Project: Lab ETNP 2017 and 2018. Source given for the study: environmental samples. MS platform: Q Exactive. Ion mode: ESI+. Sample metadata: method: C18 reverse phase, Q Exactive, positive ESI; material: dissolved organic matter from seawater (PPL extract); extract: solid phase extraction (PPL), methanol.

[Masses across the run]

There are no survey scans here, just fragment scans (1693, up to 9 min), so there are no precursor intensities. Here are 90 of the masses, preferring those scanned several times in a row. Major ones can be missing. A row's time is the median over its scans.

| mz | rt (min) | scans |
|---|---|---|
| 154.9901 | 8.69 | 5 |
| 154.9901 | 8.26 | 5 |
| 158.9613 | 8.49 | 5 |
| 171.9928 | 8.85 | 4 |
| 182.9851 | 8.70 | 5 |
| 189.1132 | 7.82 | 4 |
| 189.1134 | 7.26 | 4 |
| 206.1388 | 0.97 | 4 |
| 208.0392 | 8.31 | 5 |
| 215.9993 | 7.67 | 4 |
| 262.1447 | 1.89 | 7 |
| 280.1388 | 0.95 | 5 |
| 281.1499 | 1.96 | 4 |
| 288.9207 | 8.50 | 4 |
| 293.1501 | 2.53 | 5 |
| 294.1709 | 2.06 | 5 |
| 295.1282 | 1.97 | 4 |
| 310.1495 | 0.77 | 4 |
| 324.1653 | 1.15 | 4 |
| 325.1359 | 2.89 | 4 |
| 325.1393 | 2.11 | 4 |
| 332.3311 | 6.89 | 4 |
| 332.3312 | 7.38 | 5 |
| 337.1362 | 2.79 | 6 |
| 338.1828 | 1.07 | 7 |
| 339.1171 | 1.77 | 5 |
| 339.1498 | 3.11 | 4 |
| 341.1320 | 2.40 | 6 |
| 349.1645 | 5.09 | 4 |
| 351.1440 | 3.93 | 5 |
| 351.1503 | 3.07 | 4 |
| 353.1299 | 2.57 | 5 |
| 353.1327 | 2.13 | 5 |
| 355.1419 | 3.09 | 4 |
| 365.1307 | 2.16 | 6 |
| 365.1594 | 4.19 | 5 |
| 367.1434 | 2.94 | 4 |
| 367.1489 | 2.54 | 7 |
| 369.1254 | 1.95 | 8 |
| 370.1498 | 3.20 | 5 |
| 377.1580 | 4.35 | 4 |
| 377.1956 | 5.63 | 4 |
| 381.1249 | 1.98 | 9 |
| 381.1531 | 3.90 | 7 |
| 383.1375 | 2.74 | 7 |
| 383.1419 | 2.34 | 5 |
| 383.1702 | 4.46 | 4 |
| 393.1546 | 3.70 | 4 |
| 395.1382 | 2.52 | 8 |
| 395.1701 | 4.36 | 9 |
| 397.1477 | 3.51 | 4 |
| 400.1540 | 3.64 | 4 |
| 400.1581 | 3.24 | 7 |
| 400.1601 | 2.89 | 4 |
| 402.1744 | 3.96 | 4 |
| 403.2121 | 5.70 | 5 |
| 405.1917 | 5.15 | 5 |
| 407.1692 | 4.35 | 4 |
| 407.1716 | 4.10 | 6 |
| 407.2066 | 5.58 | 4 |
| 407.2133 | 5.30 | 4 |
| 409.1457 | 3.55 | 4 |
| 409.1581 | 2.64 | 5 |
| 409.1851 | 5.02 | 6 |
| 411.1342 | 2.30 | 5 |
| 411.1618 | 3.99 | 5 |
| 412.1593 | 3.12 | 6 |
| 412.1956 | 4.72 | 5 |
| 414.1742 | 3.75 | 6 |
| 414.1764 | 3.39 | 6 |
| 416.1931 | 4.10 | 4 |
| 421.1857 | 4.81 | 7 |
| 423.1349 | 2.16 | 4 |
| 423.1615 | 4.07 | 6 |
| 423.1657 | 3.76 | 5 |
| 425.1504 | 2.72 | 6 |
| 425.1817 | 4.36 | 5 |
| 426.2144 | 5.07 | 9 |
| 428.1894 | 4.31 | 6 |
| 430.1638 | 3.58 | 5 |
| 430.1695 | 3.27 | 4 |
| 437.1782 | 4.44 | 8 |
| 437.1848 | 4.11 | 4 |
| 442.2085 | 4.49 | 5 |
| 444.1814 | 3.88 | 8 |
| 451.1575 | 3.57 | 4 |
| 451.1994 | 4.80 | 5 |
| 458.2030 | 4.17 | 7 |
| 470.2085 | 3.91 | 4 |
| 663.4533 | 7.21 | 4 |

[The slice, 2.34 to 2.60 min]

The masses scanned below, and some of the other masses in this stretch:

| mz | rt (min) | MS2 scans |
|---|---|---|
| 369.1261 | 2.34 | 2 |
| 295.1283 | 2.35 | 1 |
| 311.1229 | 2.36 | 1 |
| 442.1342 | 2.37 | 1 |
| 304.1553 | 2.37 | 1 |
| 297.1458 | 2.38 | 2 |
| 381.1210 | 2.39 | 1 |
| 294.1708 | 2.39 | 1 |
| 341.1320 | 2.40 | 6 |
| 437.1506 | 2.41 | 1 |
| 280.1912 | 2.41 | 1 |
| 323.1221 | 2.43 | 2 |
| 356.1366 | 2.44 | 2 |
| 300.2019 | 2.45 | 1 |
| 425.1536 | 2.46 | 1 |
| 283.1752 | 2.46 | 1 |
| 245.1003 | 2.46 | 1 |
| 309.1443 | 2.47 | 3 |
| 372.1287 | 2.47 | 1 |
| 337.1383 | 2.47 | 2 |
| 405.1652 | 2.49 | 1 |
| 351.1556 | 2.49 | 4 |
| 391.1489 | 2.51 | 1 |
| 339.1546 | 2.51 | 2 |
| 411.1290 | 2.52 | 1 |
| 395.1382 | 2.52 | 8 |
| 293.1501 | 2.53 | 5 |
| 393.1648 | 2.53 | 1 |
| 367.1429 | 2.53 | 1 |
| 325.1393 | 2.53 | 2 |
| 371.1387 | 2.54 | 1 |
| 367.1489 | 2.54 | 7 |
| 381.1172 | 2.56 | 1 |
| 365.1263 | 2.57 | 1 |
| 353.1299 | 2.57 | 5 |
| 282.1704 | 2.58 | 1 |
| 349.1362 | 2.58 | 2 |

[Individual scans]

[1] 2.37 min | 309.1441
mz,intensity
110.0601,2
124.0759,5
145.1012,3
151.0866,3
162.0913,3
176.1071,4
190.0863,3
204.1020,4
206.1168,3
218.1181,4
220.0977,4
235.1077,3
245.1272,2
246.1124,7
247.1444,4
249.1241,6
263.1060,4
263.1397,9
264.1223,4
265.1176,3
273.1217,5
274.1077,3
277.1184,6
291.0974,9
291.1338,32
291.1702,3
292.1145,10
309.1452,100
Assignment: Ion formula C15H21N2O5+; adduct and structure open.
Assigned peaks:
  309.1452 C15H21N2O5+ precursor
  291.1338 C15H19N2O4+
  277.1184 C14H17N2O4+
  274.1077 C15H16NO4+
  265.1176 C13H17N2O4+
  264.1223 C14H18NO4+
  263.1397 C14H19N2O3+
  249.1241 C13H17N2O3+
  247.1444 C14H19N2O2+
  246.1124 C14H16NO3+
  245.1272 C14H17N2O2+
  235.1077 C12H15N2O3+
  220.0977 C12H14NO3+
  218.1181 C13H16NO2+
  206.1168 C12H16NO2+
  204.1020 C12H14NO2+
  190.0863 C11H12NO2+
  176.1071 C11H14NO+
  162.0913 C10H12NO+
  151.0866 C8H11N2O+
  145.1012 C11H13+
  124.0759 C7H10NO+
  110.0601 C6H8NO+

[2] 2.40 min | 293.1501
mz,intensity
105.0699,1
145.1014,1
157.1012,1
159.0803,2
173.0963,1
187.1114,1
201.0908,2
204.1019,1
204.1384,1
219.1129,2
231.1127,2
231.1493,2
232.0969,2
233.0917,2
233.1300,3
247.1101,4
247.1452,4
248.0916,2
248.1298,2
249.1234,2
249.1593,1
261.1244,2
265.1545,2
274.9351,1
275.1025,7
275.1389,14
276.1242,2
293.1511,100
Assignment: Ion formula C15H21N2O4+; adduct and structure open.
Assigned peaks:
  293.1511 C15H21N2O4+ precursor
  276.1242 C15H18NO4+
  275.1389 C15H19N2O3+
  265.1545 C14H21N2O3+
  261.1244 C14H17N2O3+
  249.1593 C14H21N2O2+
  249.1234 C13H17N2O3+
  248.0916 C13H14NO4+
  247.1452 C14H19N2O2+
  233.0917 C12H13N2O3+
  232.0969 C13H14NO3+
  231.1493 C14H19N2O+
  231.1127 C13H15N2O2+
  219.1129 C12H15N2O2+
  204.1384 C13H18NO+
  204.1019 C12H14NO2+
  201.0908 C13H13O2+
  187.1114 C13H15O+
  173.0963 C12H13O+
  159.0803 C11H11O+
  157.1012 C12H13+
  145.1014 C11H13+
  105.0699 C8H9+

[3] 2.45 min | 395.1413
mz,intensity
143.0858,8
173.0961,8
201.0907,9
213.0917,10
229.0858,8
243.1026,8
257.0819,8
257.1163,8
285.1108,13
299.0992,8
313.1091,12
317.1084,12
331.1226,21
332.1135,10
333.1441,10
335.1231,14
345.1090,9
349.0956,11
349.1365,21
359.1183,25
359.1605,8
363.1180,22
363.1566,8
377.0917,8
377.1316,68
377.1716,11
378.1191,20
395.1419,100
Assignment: Neutral losses: H2O to 377.1316, CH2O2 to 349.1365. Low-mass fragments fit 143.0858 C11H11+.

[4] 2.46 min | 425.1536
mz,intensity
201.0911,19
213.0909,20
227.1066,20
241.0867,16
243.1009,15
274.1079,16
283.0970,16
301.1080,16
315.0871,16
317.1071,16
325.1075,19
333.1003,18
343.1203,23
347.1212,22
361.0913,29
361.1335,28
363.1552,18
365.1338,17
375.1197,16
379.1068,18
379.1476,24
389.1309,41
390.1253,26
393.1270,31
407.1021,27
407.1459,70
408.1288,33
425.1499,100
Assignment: Neutral losses: NH3 to 408.1288, CH4O to 393.1270, CH2O2 to 379.1476, C2H4O2 to 365.1338.

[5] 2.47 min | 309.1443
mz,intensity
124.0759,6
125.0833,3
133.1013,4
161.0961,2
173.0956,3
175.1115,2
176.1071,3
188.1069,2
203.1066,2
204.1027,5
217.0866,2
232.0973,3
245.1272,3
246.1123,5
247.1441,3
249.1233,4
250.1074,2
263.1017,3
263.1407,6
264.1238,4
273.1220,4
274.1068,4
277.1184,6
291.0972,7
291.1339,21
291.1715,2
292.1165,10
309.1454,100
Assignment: Ion formula C15H21N2O5+; adduct and structure open.
Assigned peaks:
  309.1454 C15H21N2O5+ precursor
  292.1165 C15H18NO5+
  291.1339 C15H19N2O4+
  277.1184 C14H17N2O4+
  274.1068 C15H16NO4+
  273.1220 C15H17N2O3+
  264.1238 C14H18NO4+
  263.1017 C13H15N2O4+
  250.1074 C13H16NO4+
  249.1233 C13H17N2O3+
  247.1441 C14H19N2O2+
  246.1123 C14H16NO3+
  245.1272 C14H17N2O2+
  232.0973 C13H14NO3+
  217.0866 C13H13O3+
  204.1027 C12H14NO2+
  203.1066 C13H15O2+
  188.1069 C12H14NO+
  176.1071 C11H14NO+
  175.1115 C12H15O+
  173.0956 C12H13O+
  161.0961 C11H13O+
  133.1013 C10H13+
  124.0759 C7H10NO+

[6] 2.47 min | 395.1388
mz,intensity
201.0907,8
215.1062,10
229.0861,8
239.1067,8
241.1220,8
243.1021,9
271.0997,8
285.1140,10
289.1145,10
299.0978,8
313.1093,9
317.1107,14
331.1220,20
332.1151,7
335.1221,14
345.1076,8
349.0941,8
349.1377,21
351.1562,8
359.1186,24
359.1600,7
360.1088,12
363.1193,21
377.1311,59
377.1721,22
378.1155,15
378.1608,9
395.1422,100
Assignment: Neutral losses: 2 H2O to 359.1186, CH2O2 + H2O to 331.1220.

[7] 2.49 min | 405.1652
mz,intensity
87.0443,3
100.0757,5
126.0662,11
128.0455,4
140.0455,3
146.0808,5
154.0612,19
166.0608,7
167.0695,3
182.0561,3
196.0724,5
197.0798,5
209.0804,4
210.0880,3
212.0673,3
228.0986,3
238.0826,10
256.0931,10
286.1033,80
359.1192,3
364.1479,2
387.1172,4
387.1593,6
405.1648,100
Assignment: Low-mass fragments fit 146.0808 C6H12NO3+, 126.0662 C5H8N3O+.

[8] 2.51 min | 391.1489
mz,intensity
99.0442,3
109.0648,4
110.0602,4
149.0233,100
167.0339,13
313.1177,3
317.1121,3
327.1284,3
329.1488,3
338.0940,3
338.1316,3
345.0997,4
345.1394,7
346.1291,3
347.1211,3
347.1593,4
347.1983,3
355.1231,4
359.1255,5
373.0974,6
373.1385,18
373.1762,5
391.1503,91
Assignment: Neutral losses: H2O to 373.1385. Tentative formulas, best first: C19H23N2O7+ 0.73. If right, neutral C19H22N2O7, [M+H]+. Under C19H23N2O7+: assigned ions: 373.1385 C19H21N2O6+, 359.1255 C18H19N2O6+, 347.1593 C18H23N2O5+, 167.0339 C8H7O4+, 149.0233 C8H5O3+.

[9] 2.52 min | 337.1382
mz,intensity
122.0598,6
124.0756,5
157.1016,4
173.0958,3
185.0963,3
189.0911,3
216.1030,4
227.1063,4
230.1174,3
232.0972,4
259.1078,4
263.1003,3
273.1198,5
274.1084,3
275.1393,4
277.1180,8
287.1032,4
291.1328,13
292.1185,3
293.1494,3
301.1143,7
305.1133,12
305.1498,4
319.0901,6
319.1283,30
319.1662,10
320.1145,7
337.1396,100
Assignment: Tentative composition C16H21N2O6+. A better scan would help confirm this.
Assigned peaks:
  337.1396 C16H21N2O6+ precursor
  320.1145 C16H18NO6+
  319.1283 C16H19N2O5+
  305.1133 C15H17N2O5+
  293.1494 C15H21N2O4+
  292.1185 C15H18NO5+
  291.1328 C15H19N2O4+
  287.1032 C15H15N2O4+
  277.1180 C14H17N2O4+
  275.1393 C15H19N2O3+
  274.1084 C15H16NO4+
  273.1198 C12H19NO6+•
  259.1078 C14H15N2O3+
  232.0972 C13H14NO3+
  230.1174 C14H16NO2+
  227.1063 C15H15O2+
  216.1030 C13H14NO2+
  189.0911 C12H13O2+
  185.0963 C13H13O+
  173.0958 C12H13O+
  157.1016 C12H13+
  124.0756 C7H10NO+
  122.0598 C7H8NO+

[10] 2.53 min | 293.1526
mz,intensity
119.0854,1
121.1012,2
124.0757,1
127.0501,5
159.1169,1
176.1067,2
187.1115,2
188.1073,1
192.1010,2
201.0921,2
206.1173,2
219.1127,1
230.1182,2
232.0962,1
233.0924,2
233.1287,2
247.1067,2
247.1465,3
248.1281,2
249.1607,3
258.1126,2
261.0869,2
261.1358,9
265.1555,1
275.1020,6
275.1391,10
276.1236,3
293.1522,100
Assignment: Neutral losses: CH2O2 to 247.1465. Low-mass fragments fit 159.1169 C12H15+, 121.1012 C9H13+, 119.0854 C9H11+.

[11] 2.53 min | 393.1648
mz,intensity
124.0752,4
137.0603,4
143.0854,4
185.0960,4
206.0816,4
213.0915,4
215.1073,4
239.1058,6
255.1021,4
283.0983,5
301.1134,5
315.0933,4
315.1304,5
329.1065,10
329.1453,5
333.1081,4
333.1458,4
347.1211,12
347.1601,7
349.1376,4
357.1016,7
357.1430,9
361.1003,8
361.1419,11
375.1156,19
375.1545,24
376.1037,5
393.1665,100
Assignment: Neutral losses: H2O to 375.1545, 2 H2O to 357.1430, CH2O2 to 347.1601. Low-mass fragments fit 143.0854 C11H11+, 137.0603 C8H9O2+.

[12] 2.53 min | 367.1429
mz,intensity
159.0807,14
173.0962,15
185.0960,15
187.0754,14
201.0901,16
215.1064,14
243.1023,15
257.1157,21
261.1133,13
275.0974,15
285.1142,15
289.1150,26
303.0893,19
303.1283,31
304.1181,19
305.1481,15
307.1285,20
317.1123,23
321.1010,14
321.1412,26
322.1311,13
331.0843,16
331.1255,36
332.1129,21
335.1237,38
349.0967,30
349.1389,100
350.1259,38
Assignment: Neutral losses: C2H6O to 321.1010, CH2O2 + H2O to 303.1283.

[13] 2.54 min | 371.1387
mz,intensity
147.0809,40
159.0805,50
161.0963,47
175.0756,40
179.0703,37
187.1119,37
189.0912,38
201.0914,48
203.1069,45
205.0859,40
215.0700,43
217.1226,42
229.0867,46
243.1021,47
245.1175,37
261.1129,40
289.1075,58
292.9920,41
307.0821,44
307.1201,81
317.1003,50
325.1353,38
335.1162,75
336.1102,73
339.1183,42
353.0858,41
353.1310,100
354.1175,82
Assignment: Likely calcium adduct ion: CaC17H26NO4Na+.

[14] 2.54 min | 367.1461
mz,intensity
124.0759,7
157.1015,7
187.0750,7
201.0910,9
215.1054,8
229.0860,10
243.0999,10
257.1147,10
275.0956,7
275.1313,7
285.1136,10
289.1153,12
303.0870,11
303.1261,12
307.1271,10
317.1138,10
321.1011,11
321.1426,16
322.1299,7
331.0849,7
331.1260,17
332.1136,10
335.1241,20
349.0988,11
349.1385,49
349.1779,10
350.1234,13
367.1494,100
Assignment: Neutral losses: 2 H2O to 331.1260. Low-mass fragments fit 157.1015 C12H13+, 124.0759 C7H10NO+.

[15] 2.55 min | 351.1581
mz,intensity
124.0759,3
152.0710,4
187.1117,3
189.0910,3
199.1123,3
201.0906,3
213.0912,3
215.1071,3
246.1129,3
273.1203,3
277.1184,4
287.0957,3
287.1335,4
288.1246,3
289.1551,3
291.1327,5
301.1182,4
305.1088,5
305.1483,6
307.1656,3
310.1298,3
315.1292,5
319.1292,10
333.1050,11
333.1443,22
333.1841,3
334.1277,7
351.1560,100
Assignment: Low-mass fragments fit 152.0710 C8H10NO2+, 124.0759 C7H10NO+.

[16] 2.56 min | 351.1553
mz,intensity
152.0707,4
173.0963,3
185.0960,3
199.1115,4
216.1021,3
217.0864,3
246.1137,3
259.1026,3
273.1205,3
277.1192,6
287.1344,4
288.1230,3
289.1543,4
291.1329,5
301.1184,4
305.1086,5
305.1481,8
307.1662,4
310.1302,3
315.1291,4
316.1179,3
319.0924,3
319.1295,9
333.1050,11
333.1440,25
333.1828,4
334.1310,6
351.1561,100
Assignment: Tentative composition C17H23N2O6+.
Assigned peaks:
  351.1561 C17H23N2O6+ precursor
  333.1440 C17H21N2O5+
  319.1295 C16H19N2O5+
  316.1179 C17H18NO5+
  310.1302 C15H20NO6+
  307.1662 C16H23N2O4+
  305.1481 C16H21N2O4+
  301.1184 C16H17N2O4+
  291.1329 C15H19N2O4+
  289.1543 C16H21N2O3+
  288.1230 C16H18NO4+
  277.1192 C14H17N2O4+
  273.1205 C12H19NO6+•
  246.1137 C14H16NO3+
  217.0864 C13H13O3+
  216.1021 C13H14NO2+
  199.1115 C14H15O+
  185.0960 C13H13O+
  173.0963 C12H13O+
  152.0707 C8H10NO2+

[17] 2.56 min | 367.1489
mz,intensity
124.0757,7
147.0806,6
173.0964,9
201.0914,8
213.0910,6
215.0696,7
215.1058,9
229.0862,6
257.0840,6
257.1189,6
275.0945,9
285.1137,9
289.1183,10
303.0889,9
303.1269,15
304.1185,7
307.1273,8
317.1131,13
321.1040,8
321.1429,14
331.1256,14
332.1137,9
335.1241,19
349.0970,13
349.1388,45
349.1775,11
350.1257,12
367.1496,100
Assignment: Ion C17H23N2O7+, likely [M+H]+ of C17H22N2O7; structure open. A better scan would help confirm this.
Assigned peaks:
  367.1496 C17H23N2O7+ precursor
  349.1388 C17H21N2O6+
  335.1241 C16H19N2O6+
  332.1137 C17H18NO6+
  317.1131 C16H17N2O5+
  307.1273 C15H19N2O5+
  304.1185 C16H18NO5+
  289.1183 C15H17N2O4+
  229.0862 C14H13O3+
  215.1058 C14H15O2+
  215.0696 C13H11O3+
  213.0910 C14H13O2+
  201.0914 C13H13O2+
  173.0964 C12H13O+
  147.0806 C10H11O+
  124.0757 C7H10NO+

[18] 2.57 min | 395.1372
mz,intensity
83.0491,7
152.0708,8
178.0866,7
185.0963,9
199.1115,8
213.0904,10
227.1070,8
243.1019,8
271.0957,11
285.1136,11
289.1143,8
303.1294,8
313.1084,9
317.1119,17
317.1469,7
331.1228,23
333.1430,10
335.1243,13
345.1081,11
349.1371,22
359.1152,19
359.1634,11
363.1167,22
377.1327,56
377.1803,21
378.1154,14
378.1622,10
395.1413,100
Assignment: Likely calcium adduct ion: CaC13H29N3O6S+.

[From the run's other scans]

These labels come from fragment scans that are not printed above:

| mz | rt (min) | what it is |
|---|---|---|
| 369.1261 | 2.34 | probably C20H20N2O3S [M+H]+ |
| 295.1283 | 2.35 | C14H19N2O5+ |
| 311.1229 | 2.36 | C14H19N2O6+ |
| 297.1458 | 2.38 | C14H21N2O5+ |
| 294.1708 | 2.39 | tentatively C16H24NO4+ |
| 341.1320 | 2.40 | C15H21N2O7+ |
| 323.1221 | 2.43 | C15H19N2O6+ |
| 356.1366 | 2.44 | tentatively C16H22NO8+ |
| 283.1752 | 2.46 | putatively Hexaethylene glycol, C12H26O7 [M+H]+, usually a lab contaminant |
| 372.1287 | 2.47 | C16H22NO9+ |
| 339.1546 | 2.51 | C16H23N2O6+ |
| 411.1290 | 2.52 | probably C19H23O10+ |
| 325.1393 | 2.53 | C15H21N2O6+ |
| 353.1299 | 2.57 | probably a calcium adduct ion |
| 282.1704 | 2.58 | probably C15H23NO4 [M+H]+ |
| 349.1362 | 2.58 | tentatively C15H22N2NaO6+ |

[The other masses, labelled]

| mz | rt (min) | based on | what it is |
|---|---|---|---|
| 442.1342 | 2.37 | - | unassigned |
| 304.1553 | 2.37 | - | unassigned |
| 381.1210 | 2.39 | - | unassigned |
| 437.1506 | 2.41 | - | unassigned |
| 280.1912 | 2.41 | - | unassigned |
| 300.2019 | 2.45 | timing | probably [M+NH4]+ of the molecule that gives 283.1752 (putatively Hexaethylene glycol), usually a lab contaminant |
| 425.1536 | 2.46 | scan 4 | unassigned |
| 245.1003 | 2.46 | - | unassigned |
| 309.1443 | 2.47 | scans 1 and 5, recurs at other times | C15H21N2O5+ (perhaps background, or a peak's tail) |
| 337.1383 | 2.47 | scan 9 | tentatively C16H21N2O6+ |
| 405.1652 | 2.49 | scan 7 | unassigned |
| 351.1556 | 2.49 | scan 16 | tentatively C17H23N2O6+ |
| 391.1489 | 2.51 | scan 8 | unassigned |
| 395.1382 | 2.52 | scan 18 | probably a calcium adduct ion |
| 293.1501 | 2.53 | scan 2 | C15H21N2O4+ |
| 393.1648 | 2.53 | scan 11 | unassigned |
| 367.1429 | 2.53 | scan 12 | unassigned |
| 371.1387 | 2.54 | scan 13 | probably a calcium adduct ion |
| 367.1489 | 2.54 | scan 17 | probably C17H22N2O7 [M+H]+ |
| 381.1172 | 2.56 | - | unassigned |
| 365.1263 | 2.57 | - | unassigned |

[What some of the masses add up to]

- At 2.46 min, 2 masses probably come from one molecule, putatively Hexaethylene glycol (C12H26O7), usually a lab contaminant: 283.1752 [M+H]+ and 300.2019 [M+NH4]+.